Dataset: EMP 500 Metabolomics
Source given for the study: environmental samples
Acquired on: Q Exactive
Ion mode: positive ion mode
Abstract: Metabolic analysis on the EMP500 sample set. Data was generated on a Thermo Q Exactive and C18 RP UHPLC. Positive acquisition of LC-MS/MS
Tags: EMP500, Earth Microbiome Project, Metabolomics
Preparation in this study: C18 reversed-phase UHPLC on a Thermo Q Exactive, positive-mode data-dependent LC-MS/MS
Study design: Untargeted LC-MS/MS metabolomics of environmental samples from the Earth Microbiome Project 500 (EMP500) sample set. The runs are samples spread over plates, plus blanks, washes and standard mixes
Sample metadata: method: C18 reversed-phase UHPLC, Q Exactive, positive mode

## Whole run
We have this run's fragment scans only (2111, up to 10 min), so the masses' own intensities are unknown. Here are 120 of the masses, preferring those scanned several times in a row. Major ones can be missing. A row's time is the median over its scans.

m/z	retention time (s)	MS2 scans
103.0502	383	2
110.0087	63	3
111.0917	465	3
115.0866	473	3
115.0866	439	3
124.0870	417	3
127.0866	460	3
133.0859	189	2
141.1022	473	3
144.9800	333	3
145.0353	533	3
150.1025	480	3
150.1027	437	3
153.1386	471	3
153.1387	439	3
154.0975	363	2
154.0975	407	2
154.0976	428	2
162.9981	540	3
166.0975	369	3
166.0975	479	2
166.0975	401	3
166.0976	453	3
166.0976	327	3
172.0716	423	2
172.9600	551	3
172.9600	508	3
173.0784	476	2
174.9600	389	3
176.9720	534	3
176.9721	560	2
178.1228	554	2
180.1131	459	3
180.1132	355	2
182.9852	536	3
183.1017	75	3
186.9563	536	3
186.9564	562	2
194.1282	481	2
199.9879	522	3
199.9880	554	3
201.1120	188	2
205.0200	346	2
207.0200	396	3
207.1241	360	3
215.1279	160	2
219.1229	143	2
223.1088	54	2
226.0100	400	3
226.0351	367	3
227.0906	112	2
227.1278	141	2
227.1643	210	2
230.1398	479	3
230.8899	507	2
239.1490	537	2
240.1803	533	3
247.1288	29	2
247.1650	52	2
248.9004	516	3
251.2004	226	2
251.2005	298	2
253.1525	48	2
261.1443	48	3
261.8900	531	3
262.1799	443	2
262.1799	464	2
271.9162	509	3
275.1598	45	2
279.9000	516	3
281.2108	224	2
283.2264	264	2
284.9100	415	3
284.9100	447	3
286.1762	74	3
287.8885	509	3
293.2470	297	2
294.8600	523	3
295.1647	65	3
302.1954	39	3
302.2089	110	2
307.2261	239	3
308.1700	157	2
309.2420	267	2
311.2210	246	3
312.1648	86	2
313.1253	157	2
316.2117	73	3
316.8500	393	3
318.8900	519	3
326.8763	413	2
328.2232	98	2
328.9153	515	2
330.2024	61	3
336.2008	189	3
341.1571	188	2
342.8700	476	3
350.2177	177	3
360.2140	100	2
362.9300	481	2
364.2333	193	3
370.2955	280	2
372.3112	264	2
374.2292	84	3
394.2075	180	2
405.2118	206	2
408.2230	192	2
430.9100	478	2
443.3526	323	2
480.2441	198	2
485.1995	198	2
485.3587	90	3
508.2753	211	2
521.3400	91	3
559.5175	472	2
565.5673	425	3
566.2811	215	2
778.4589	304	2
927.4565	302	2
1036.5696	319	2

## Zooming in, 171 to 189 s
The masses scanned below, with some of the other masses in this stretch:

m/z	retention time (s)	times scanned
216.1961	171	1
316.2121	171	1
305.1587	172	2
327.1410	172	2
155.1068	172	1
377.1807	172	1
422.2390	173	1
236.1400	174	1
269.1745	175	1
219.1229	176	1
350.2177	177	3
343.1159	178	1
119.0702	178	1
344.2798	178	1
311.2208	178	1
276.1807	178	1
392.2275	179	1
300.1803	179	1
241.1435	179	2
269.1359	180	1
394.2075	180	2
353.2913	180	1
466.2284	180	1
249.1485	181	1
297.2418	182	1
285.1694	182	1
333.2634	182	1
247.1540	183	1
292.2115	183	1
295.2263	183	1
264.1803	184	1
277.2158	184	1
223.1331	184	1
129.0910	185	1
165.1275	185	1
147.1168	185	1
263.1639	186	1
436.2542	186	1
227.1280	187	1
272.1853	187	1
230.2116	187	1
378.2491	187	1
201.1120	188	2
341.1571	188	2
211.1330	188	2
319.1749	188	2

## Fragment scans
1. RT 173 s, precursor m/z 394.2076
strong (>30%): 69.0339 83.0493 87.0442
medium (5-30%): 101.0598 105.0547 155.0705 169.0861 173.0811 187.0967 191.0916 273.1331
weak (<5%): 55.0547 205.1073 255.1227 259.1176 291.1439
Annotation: C17H32NO9+; most likely C17H28O9 as [M+NH4]+. No structure assigned.
Fragment ions: m/z 69.0339 C4H5O+ | m/z 83.0493 C5H7O+ | m/z 87.0442 C4H7O2+ | m/z 101.0598 C5H9O2+ | m/z 105.0547 C4H9O3+ | m/z 155.0705 C8H11O3+ | m/z 169.0861 C9H13O3+ | m/z 173.0811 C8H13O4+ | m/z 187.0967 C9H15O4+ | m/z 191.0916 C8H15O5+ | m/z 273.1331 C13H21O6+ (C4H11NO3 lost)

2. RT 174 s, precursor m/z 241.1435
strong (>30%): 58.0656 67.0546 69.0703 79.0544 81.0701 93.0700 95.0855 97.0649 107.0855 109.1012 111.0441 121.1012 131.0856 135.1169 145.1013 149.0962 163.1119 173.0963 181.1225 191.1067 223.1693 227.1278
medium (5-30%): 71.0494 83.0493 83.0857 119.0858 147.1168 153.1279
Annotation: Composition C13H21O4+; not identified further.
Fragment ions: m/z 67.0546 C5H7+ (C8H14O4 lost) | m/z 69.0703 C5H9+ (C8H12O4 lost) | m/z 71.0494 C4H7O+ (C9H14O3 lost) | m/z 79.0544 C6H7+ (C7H14O4 lost) | m/z 81.0701 C6H9+ (C7H12O4 lost) | m/z 83.0493 C5H7O+ (C8H14O3 lost) | m/z 83.0857 C6H11+ (C7H10O4 lost) | m/z 93.0700 C7H9+ (C6H12O4 lost) | m/z 95.0855 C7H11+ (C6H10O4 lost) | m/z 97.0649 C6H9O+ (C7H12O3 lost) | m/z 107.0855 C8H11+ (C5H10O4 lost) | m/z 109.1012 C8H13+ (C5H8O4 lost) | m/z 111.0441 C6H7O2+ (C7H14O2 lost) | m/z 119.0858 C9H11+ (C4H10O4 lost) | m/z 121.1012 C9H13+ (C4H8O4 lost) | m/z 131.0856 C10H11+ | m/z 135.1169 C10H15+ (C3H6O4 lost) | m/z 145.1013 C11H13+ | m/z 147.1168 C11H15+ (C2H6O4 lost) | m/z 149.0962 C10H13O+ (C3H8O3 lost) | m/z 153.1279 C10H17O+ (C3H4O3 lost) | m/z 163.1119 C11H15O+ (C2H6O3 lost) | m/z 173.0963 C12H13O+ | m/z 181.1225 C11H17O2+ (C2H4O2 lost) | m/z 191.1067 C12H15O2+ | m/z 227.1278 C12H19O4+ (CH2 lost)

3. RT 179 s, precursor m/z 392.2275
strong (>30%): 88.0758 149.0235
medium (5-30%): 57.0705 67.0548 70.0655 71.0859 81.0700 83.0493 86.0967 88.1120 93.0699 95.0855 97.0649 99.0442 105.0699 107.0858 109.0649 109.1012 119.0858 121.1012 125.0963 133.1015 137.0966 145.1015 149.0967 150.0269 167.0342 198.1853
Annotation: Small ions: 149.0967 C10H13O+, 145.1015 C11H13+, 137.0966 C9H13O+, 133.1015 C10H13+, 121.1012 C9H13+, 119.0858 C9H11+, 109.1012 C8H13+, 107.0858 C8H11+, 105.0699 C8H9+, 95.0855 C7H11+, 93.0699 C7H9+, 88.1120 C5H14N+, 88.0758 C4H10NO+, 86.0967 C5H12N+, 81.0700 C6H9+, 71.0859 C5H11+, 70.0655 C4H8N+, 67.0548 C5H7+, 57.0705 C4H9+. No formula scored well. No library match.

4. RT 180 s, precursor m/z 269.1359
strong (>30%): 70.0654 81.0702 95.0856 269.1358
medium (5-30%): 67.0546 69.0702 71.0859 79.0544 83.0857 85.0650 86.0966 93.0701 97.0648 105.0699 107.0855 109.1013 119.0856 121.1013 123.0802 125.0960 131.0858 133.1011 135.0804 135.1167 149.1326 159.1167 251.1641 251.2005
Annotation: Small ions: 159.1167 C12H15+, 133.1011 C10H13+, 131.0858 C10H11+, 119.0856 C9H11+, 109.1013 C8H13+, 107.0855 C8H11+, 105.0699 C8H9+, 95.0856 C7H11+, 93.0701 C7H9+, 86.0966 C5H12N+, 83.0857 C6H11+, 81.0702 C6H9+, 79.0544 C6H7+, 71.0859 C5H11+, 70.0654 C4H8N+, 69.0702 C5H9+, 67.0546 C5H7+. Commonly read as 86.0966 (leucine or isoleucine immonium), 70.0654 (proline immonium), though other structures fit. No formula scored well. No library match.

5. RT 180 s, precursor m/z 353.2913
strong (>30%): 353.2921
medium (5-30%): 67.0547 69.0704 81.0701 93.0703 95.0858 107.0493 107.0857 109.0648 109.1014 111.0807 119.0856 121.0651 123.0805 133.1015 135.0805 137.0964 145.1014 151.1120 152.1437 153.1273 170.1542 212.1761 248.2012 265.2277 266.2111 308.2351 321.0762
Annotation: Ion formula probably C19H37N4O2+. This scan alone may not settle the call.
Fragment ions: m/z 67.0547 C5H7+ | m/z 69.0704 C5H9+ | m/z 81.0701 C6H9+ | m/z 93.0703 C7H9+ | m/z 95.0858 C7H11+ | m/z 107.0493 C7H7O+ | m/z 107.0857 C8H11+ | m/z 109.0648 C7H9O+ | m/z 109.1014 C8H13+ | m/z 111.0807 C7H11O+ | m/z 119.0856 C9H11+ | m/z 121.0651 C8H9O+ | m/z 123.0805 C8H11O+ | m/z 133.1015 C10H13+ | m/z 135.0805 C9H11O+ | m/z 137.0964 C9H13O+ | m/z 145.1014 C11H13+ | m/z 151.1120 C10H15O+ | m/z 152.1437 C10H18N+ | m/z 153.1273 C10H17O+ | m/z 170.1542 C10H20NO+ (C9H17N3O lost) | m/z 212.1761 C11H22N3O+ (C8H15NO lost) | m/z 248.2012 C16H26NO+ (C3H11N3O lost) | m/z 265.2277 C16H29N2O+ (C3H8N2O lost) | m/z 266.2111 C16H28NO2+ (C3H9N3 lost) | m/z 308.2351 C17H30N3O2+ (C2H7N lost) | m/z 353.2921 C19H37N4O2+ (precursor)

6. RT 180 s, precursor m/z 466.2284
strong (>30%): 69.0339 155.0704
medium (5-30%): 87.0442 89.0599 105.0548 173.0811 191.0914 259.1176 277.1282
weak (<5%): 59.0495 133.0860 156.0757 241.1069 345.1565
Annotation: Tentatively CC(O)CC(=O)OC(C)CC(=O)OC(C)CC(=O)OC(C)CC(=O)OC(C)CC(=O)O (C20H32O11, [M+NH4]+). Class: Carboxylic acids and derivatives.
Ranked candidates for C20H32O11 [M+NH4]+: CC(O)CC(=O)OC(C)CC(=O)OC(C)CC(=O)OC(C)CC(=O)OC(C)CC(=O)O (67%) | not listed (33%)
Fragment ions: m/z 69.0339 C4H5O+ | m/z 87.0442 C4H7O2+ | m/z 89.0599 C4H9O2+ | m/z 105.0548 C4H9O3+ | m/z 155.0704 C8H11O3+ | m/z 173.0811 C8H13O4+ | m/z 191.0914 C8H15O5+ | m/z 259.1176 C12H19O6+ | m/z 277.1282 C12H21O7+ (C8H15NO4 lost)

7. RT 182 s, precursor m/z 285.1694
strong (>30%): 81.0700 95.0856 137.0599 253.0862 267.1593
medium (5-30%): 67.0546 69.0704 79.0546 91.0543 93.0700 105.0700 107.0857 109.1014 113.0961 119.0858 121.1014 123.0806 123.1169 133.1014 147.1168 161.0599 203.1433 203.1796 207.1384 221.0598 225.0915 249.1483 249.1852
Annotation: C15H25O5+; most likely C15H24O5 as [M+H]+. No structure assigned.
Ranked candidates for C15H24O5 [M+H]+: CC1CCC2C(C)C(O)OC3OCC4(C)CC1C32OO4 (8%) | Dihydroartemisinin, CC1CCC2C(C)C(O)OC3OC4(C)CCC1C32OO4 (7%) | not listed (85%)
Fragment ions: m/z 67.0546 C5H7+ | m/z 69.0704 C5H9+ | m/z 79.0546 C6H7+ | m/z 81.0700 C6H9+ | m/z 91.0543 C7H7+ (C8H18O5 lost) | m/z 93.0700 C7H9+ (C8H16O5 lost) | m/z 95.0856 C7H11+ (C8H14O5 lost) | m/z 105.0700 C8H9+ (C7H16O5 lost) | m/z 107.0857 C8H11+ (C7H14O5 lost) | m/z 109.1014 C8H13+ (C7H12O5 lost) | m/z 113.0961 C7H13O+ (C8H12O4 lost) | m/z 119.0858 C9H11+ (C6H14O5 lost) | m/z 121.1014 C9H13+ (C6H12O5 lost) | m/z 123.0806 C8H11O+ (C7H14O4 lost) | m/z 123.1169 C9H15+ (C6H10O5 lost) | m/z 133.1014 C10H13+ (C5H12O5 lost) | m/z 137.0599 C8H9O2+ (C7H16O3 lost) | m/z 147.1168 C11H15+ (C4H10O5 lost) | m/z 203.1433 C14H19O+ | m/z 207.1384 C13H19O2+ (C2H6O3 lost) | m/z 249.1483 C15H21O3+ (2 H2O lost) | m/z 267.1593 C15H23O4+ (H2O lost)

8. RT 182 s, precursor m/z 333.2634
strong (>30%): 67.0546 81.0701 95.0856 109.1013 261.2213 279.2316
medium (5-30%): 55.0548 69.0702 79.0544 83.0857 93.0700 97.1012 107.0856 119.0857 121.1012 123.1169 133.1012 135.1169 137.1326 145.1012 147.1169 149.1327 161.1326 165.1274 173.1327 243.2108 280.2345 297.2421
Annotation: C18H37O5+; most likely C18H36O5 as [M+H]+. No structure assigned. Class: Fatty Acyls.
Ranked candidates for C18H36O5 [M+H]+: CCCCCC(O)C(O)CC(O)CCCCCCCCC(=O)O (in silico) (5%) | 9,10,13-trihydroxystearic acid, CCCCCC(O)CCC(O)C(O)CCCCCCCC(=O)O (4%) | 9,12,13-trihydroxyoctadecanoic acid, CCCCCC(O)C(O)CCC(O)CCCCCCCC(=O)O (in silico) (3%) | not listed (88%)
Fragment ions: m/z 55.0548 C4H7+ | m/z 67.0546 C5H7+ | m/z 69.0702 C5H9+ | m/z 79.0544 C6H7+ | m/z 81.0701 C6H9+ | m/z 83.0857 C6H11+ | m/z 93.0700 C7H9+ | m/z 95.0856 C7H11+ | m/z 97.1012 C7H13+ | m/z 107.0856 C8H11+ | m/z 109.1013 C8H13+ | m/z 119.0857 C9H11+ | m/z 121.1012 C9H13+ | m/z 123.1169 C9H15+ | m/z 133.1012 C10H13+ | m/z 135.1169 C10H15+ | m/z 137.1326 C10H17+ | m/z 145.1012 C11H13+ | m/z 147.1169 C11H15+ | m/z 149.1327 C11H17+ | m/z 161.1326 C12H17+ | m/z 165.1274 C11H17O+ | m/z 173.1327 C13H17+ | m/z 243.2108 C18H27+ | m/z 261.2213 C18H29O+ | m/z 279.2316 C18H31O2+ (3 H2O lost) | m/z 297.2421 C18H33O3+ (2 H2O lost)

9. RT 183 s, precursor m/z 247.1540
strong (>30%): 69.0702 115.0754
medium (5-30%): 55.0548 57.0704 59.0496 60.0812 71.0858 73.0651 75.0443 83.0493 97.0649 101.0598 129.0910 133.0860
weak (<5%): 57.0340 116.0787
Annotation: C12H23O5+; most likely C12H22O5 as [M+H]+. No structure assigned.
Fragment ions: m/z 55.0548 C4H7+ (C8H16O5 lost) | m/z 57.0340 C3H5O+ (C9H18O4 lost) | m/z 57.0704 C4H9+ (C8H14O5 lost) | m/z 59.0496 C3H7O+ (C9H16O4 lost) | m/z 69.0702 C5H9+ (C7H14O5 lost) | m/z 71.0858 C5H11+ (C7H12O5 lost) | m/z 73.0651 C4H9O+ (C8H14O4 lost) | m/z 75.0443 C3H7O2+ (C9H16O3 lost) | m/z 83.0493 C5H7O+ (C7H16O4 lost) | m/z 97.0649 C6H9O+ (C6H14O4 lost) | m/z 101.0598 C5H9O2+ (C7H14O3 lost) | m/z 115.0754 C6H11O2+ (C6H12O3 lost) | m/z 129.0910 C7H13O2+ (C5H10O3 lost) | m/z 133.0860 C6H13O3+ (C6H10O2 lost)

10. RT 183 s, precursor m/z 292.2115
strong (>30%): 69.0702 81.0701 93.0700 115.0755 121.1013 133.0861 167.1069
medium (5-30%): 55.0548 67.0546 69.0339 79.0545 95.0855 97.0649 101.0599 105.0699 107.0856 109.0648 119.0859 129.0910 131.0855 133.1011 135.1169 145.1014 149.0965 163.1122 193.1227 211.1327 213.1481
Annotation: C14H30NO5+; most likely C14H26O5 as [M+NH4]+. No structure assigned.
Fragment ions: m/z 55.0548 C4H7+ | m/z 67.0546 C5H7+ | m/z 69.0339 C4H5O+ | m/z 69.0702 C5H9+ | m/z 79.0545 C6H7+ | m/z 81.0701 C6H9+ | m/z 93.0700 C7H9+ | m/z 95.0855 C7H11+ | m/z 97.0649 C6H9O+ | m/z 101.0599 C5H9O2+ (C9H21NO3 lost) | m/z 105.0699 C8H9+ | m/z 107.0856 C8H11+ | m/z 109.0648 C7H9O+ | m/z 115.0755 C6H11O2+ (C8H19NO3 lost) | m/z 119.0859 C9H11+ | m/z 121.1013 C9H13+ | m/z 129.0910 C7H13O2+ (C7H17NO3 lost) | m/z 131.0855 C10H11+ | m/z 133.0861 C6H13O3+ (C8H17NO2 lost) | m/z 133.1011 C10H13+ | m/z 135.1169 C10H15+ | m/z 145.1014 C11H13+ | m/z 149.0965 C10H13O+ | m/z 163.1122 C11H15O+ | m/z 193.1227 C12H17O2+ | m/z 211.1327 C12H19O3+ | m/z 213.1481 C12H21O3+

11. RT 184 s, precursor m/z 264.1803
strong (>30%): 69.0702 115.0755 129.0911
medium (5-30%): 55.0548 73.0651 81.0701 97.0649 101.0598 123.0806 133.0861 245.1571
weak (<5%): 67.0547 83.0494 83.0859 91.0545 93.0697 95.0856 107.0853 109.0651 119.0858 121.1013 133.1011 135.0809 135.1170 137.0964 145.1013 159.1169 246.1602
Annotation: Appears at about the same time as scan 9, and together they fit one molecule, C12H22O5, as [M+H]+ there and [M+NH4]+ here. The ion is then C12H26NO5+.
Fragment ions: m/z 55.0548 C4H7+ | m/z 69.0702 C5H9+ (C7H17NO5 lost) | m/z 73.0651 C4H9O+ (C8H17NO4 lost) | m/z 81.0701 C6H9+ | m/z 83.0494 C5H7O+ | m/z 95.0856 C7H11+ | m/z 97.0649 C6H9O+ | m/z 101.0598 C5H9O2+ (C7H17NO3 lost) | m/z 115.0755 C6H11O2+ (C6H15NO3 lost) | m/z 119.0858 C9H11+ | m/z 123.0806 C8H11O+ | m/z 129.0911 C7H13O2+ (C5H13NO3 lost) | m/z 133.0861 C6H13O3+ (C6H13NO2 lost) | m/z 133.1011 C10H13+

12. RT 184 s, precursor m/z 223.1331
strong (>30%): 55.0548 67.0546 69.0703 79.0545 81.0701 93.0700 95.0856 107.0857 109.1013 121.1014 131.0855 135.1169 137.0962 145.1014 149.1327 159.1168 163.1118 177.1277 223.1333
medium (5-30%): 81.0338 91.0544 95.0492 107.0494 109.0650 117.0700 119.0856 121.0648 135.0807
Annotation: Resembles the [M+H-H2O]+ spectrum of 5-(6-Methyl-6-hydroxyheptyl)furan-2(5H)-one (CC(C)(O)CCCCCC1C=CC(=O)O1, m/z 195.1380); the precursor differs by +CO. Ion formula C13H19O3+. The formula is firmer than the structure.
Fragment ions: m/z 55.0548 C4H7+ (C9H12O3 lost) | m/z 67.0546 C5H7+ (C8H12O3 lost) | m/z 69.0703 C5H9+ (C8H10O3 lost) | m/z 79.0545 C6H7+ (C7H12O3 lost) | m/z 81.0338 C5H5O+ (C8H14O2 lost) | m/z 81.0701 C6H9+ (C7H10O3 lost) | m/z 91.0544 C7H7+ (C6H12O3 lost) | m/z 93.0700 C7H9+ (C6H10O3 lost) | m/z 95.0492 C6H7O+ (C7H12O2 lost) | m/z 95.0856 C7H11+ (C6H8O3 lost) | m/z 107.0494 C7H7O+ (C6H12O2 lost) | m/z 107.0857 C8H11+ (C5H8O3 lost) | m/z 109.0650 C7H9O+ (C6H10O2 lost) | m/z 109.1013 C8H13+ (C5H6O3 lost) | m/z 117.0700 C9H9+ (C4H10O3 lost) | m/z 119.0856 C9H11+ (C4H8O3 lost) | m/z 121.0648 C8H9O+ (C5H10O2 lost) | m/z 121.1014 C9H13+ (C4H6O3 lost) | m/z 131.0855 C10H11+ (C3H8O3 lost) | m/z 135.0807 C9H11O+ (C4H8O2 lost) | m/z 135.1169 C10H15+ (C3H4O3 lost) | m/z 137.0962 C9H13O+ (C4H6O2 lost) | m/z 149.1327 C11H17+ (C2H2O3 lost) | m/z 159.1168 C12H15+ (CH2O2 + H2O lost) | m/z 163.1118 C11H15O+ (C2H4O2 lost) | m/z 177.1277 C12H17O+ (CH2O2 lost) | m/z 223.1333 C13H19O3+ (precursor)

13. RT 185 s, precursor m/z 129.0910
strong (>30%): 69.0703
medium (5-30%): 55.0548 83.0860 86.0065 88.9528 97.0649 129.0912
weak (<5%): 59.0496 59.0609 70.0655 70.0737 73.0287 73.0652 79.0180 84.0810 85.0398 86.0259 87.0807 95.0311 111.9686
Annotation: C7H13O2+; most likely C7H12O2 as [M+H]+. No structure assigned.
Fragment ions: m/z 55.0548 C4H7+ (C3H6O2 lost) | m/z 69.0703 C5H9+ (C2H4O2 lost) | m/z 83.0860 C6H11+ (CH2O2 lost) | m/z 87.0807 C5H11O+ (C2H2O lost) | m/z 97.0649 C6H9O+ (CH4O lost) | m/z 129.0912 C7H13O2+ (precursor)

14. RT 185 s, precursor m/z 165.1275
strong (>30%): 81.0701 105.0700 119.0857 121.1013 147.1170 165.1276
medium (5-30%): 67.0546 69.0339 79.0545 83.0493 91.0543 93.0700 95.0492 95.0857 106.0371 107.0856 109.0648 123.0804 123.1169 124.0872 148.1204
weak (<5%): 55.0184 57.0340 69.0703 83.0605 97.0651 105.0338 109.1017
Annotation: Composition C11H17O+; not identified further. Class: Organooxygen compounds.
Fragment ions: m/z 57.0340 C3H5O+ (C8H12 lost) | m/z 67.0546 C5H7+ (C6H10O lost) | m/z 69.0339 C4H5O+ (C7H12 lost) | m/z 69.0703 C5H9+ (C6H8O lost) | m/z 79.0545 C6H7+ (C5H10O lost) | m/z 81.0701 C6H9+ (C5H8O lost) | m/z 83.0493 C5H7O+ (C6H10 lost) | m/z 91.0543 C7H7+ (C4H10O lost) | m/z 93.0700 C7H9+ (C4H8O lost) | m/z 95.0492 C6H7O+ (C5H10 lost) | m/z 95.0857 C7H11+ (C4H6O lost) | m/z 105.0700 C8H9+ (C3H8O lost) | m/z 107.0856 C8H11+ (C3H6O lost) | m/z 109.0648 C7H9O+ (C4H8 lost) | m/z 119.0857 C9H11+ (C2H6O lost) | m/z 121.1013 C9H13+ (C2H4O lost) | m/z 123.0804 C8H11O+ (C3H6 lost) | m/z 123.1169 C9H15+ (C2H2O lost) | m/z 147.1170 C11H15+ (H2O lost) | m/z 165.1276 C11H17O+ (precursor)

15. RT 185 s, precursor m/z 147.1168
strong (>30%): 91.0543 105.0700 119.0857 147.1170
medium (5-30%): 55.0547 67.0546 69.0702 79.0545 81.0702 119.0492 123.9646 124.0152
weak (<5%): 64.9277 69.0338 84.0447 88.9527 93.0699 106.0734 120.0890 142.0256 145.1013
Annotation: Composition C11H15+; not identified further.
Fragment ions: m/z 55.0547 C4H7+ (C7H8 lost) | m/z 67.0546 C5H7+ (C6H8 lost) | m/z 69.0702 C5H9+ (C6H6 lost) | m/z 79.0545 C6H7+ (C5H8 lost) | m/z 81.0702 C6H9+ (C5H6 lost) | m/z 91.0543 C7H7+ (C4H8 lost) | m/z 93.0699 C7H9+ (C4H6 lost) | m/z 105.0700 C8H9+ (C3H6 lost) | m/z 119.0857 C9H11+ (C2H4 lost) | m/z 147.1170 C11H15+ (precursor)

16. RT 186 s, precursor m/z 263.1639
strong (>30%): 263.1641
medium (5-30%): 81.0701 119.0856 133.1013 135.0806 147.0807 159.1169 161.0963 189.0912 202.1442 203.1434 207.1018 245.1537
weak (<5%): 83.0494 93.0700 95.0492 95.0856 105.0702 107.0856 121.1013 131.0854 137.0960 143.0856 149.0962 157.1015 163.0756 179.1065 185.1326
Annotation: Level 3: related to the [M+H-H2O]+ ion of artemisinin, CC1CCC2C(C)C(=O)OC3OC4(C)CCC1C32OO4, with +CH2 -O (-1.9793 Da). Ion formula C16H23O3+. The link is tentative.
Fragment ions: m/z 81.0701 C6H9+ (C10H14O3 lost) | m/z 93.0700 C7H9+ (C9H14O3 lost) | m/z 95.0492 C6H7O+ (C10H16O2 lost) | m/z 95.0856 C7H11+ (C9H12O3 lost) | m/z 105.0702 C8H9+ (C8H14O3 lost) | m/z 107.0856 C8H11+ (C8H12O3 lost) | m/z 119.0856 C9H11+ (C7H12O3 lost) | m/z 121.1013 C9H13+ (C7H10O3 lost) | m/z 131.0854 C10H11+ (C6H12O3 lost) | m/z 133.1013 C10H13+ (C6H10O3 lost) | m/z 135.0806 C9H11O+ (C7H12O2 lost) | m/z 143.0856 C11H11+ (C5H12O3 lost) | m/z 147.0807 C10H11O+ (C6H12O2 lost) | m/z 149.0962 C10H13O+ (C6H10O2 lost) | m/z 157.1015 C12H13+ (C4H10O3 lost) | m/z 159.1169 C12H15+ (C4H8O3 lost) | m/z 161.0963 C11H13O+ (C5H10O2 lost) | m/z 179.1065 C11H15O2+ (C5H8O lost) | m/z 185.1326 C14H17+ (C2H6O3 lost) | m/z 189.0912 C12H13O2+ (C4H10O lost) | m/z 203.1434 C14H19O+ (C2H4O2 lost) | m/z 207.1018 C12H15O3+ (C4H8 lost) | m/z 245.1537 C16H21O2+ (H2O lost) | m/z 263.1641 C16H23O3+ (precursor)

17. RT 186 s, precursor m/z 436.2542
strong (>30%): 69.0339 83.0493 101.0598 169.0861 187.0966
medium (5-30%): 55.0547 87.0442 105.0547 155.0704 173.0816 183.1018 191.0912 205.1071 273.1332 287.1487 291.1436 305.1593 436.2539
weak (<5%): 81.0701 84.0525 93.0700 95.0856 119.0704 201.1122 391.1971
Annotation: C20H38NO9+; most likely C20H34O9 as [M+NH4]+. No structure assigned.
Fragment ions: m/z 55.0547 C4H7+ | m/z 69.0339 C4H5O+ | m/z 81.0701 C6H9+ | m/z 83.0493 C5H7O+ | m/z 87.0442 C4H7O2+ | m/z 101.0598 C5H9O2+ | m/z 105.0547 C4H9O3+ | m/z 119.0704 C5H11O3+ | m/z 155.0704 C8H11O3+ | m/z 169.0861 C9H13O3+ | m/z 173.0816 C8H13O4+ | m/z 183.1018 C10H15O3+ | m/z 187.0966 C9H15O4+ | m/z 191.0912 C8H15O5+ | m/z 201.1122 C10H17O4+ | m/z 205.1071 C9H17O5+ | m/z 273.1332 C13H21O6+ (C7H17NO3 lost) | m/z 287.1487 C14H23O6+ (C6H15NO3 lost) | m/z 291.1436 C13H23O7+ (C7H15NO2 lost) | m/z 305.1593 C14H25O7+ (C6H13NO2 lost) | m/z 436.2539 C20H38NO9+ (precursor)

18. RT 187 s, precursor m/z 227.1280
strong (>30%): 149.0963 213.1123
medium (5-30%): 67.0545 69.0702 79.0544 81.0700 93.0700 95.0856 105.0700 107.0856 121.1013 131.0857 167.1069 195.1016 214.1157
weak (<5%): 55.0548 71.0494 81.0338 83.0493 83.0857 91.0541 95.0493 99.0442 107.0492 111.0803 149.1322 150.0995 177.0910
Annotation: C12H19O4+; most likely C12H18O4 as [M+H]+. No structure assigned.
Fragment ions: m/z 67.0545 C5H7+ (C7H12O4 lost) | m/z 69.0702 C5H9+ (C7H10O4 lost) | m/z 79.0544 C6H7+ (C6H12O4 lost) | m/z 81.0700 C6H9+ (C6H10O4 lost) | m/z 93.0700 C7H9+ (C5H10O4 lost) | m/z 95.0856 C7H11+ (C5H8O4 lost) | m/z 105.0700 C8H9+ (C4H10O4 lost) | m/z 107.0492 C7H7O+ (C5H12O3 lost) | m/z 107.0856 C8H11+ (C4H8O4 lost) | m/z 121.1013 C9H13+ (C3H6O4 lost) | m/z 131.0857 C10H11+ | m/z 149.0963 C10H13O+ (C2H6O3 lost) | m/z 167.1069 C10H15O2+ (C2H4O2 lost) | m/z 195.1016 C11H15O3+ (CH4O lost) | m/z 213.1123 C11H17O4+ (CH2 lost)

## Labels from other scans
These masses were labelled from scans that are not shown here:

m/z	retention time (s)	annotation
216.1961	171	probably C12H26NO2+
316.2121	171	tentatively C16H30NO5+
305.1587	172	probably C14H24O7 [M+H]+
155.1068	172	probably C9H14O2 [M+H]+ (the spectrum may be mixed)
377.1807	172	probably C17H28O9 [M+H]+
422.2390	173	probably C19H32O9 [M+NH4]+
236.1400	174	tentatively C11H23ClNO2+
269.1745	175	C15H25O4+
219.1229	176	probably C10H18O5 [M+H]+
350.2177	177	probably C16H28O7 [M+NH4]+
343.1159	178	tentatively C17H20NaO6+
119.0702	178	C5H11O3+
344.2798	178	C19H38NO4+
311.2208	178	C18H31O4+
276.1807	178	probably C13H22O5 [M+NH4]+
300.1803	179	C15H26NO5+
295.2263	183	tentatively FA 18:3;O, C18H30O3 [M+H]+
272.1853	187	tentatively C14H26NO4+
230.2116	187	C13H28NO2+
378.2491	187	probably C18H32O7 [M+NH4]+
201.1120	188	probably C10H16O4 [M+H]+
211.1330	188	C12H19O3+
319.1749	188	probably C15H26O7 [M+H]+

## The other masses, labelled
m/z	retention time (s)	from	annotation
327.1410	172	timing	probably [M+Na]+ of the molecule that gives 305.1587 (C14H24O7)
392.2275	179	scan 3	not assigned
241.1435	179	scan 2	C13H21O4+
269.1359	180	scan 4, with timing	probably [M+Na]+ of the molecule that gives 247.1540 (C12H22O5)
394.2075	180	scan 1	probably C17H28O9 [M+NH4]+
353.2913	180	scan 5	tentatively C19H37N4O2+
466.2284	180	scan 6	tentatively CC(O)CC(=O)OC(C)CC(=O)OC(C)CC(=O)OC(C)CC(=O)OC(C)CC(=O)O, C20H32O11 [M+NH4]+
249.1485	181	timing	probably [M+H-2H2O]+ of the molecule that gives 285.1694 (C15H24O5)
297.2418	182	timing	probably [M+H-2H2O]+ of the molecule that gives 333.2634 (C18H36O5)
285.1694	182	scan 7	probably C15H24O5 [M+H]+
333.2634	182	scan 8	probably C18H36O5 [M+H]+
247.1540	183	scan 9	probably C12H22O5 [M+H]+
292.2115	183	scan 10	probably C14H26O5 [M+NH4]+
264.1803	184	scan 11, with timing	probably [M+NH4]+ of the molecule that gives 247.1540 (C12H22O5)
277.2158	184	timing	probably [M+H-H2O]+ of the molecule that gives 295.2263 (tentatively FA 18:3;O)
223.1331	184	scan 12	C13H19O3+
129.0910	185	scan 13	probably C7H12O2 [M+H]+
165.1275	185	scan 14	C11H17O+
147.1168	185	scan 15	C11H15+
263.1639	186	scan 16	C16H23O3+
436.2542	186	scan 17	probably C20H34O9 [M+NH4]+
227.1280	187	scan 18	probably C12H18O4 [M+H]+
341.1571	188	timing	probably [M+Na]+ of the molecule that gives 319.1749 (C15H26O7)

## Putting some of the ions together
- At 172 s, 2 masses probably come from one molecule, C14H24O7: 305.1587 [M+H]+ and 327.1410 [M+Na]+.
- At 182 s, 2 masses probably come from one molecule, C15H24O5: 285.1694 [M+H]+ and 249.1485 [M+H-2H2O]+.
- At 182 s, 2 masses probably come from one molecule, C18H36O5: 333.2634 [M+H]+ and 297.2418 [M+H-2H2O]+.
- At 183 s, 3 masses probably come from one molecule, C12H22O5: 247.1540 [M+H]+, 269.1359 [M+Na]+ and 264.1803 [M+NH4]+.
- At 183 s, 2 masses probably come from one molecule, tentatively FA 18:3;O (C18H30O3): 295.2263 [M+H]+ and 277.2158 [M+H-H2O]+.
- At 188 s, 2 masses probably come from one molecule, C15H26O7: 319.1749 [M+H]+ and 341.1571 [M+Na]+.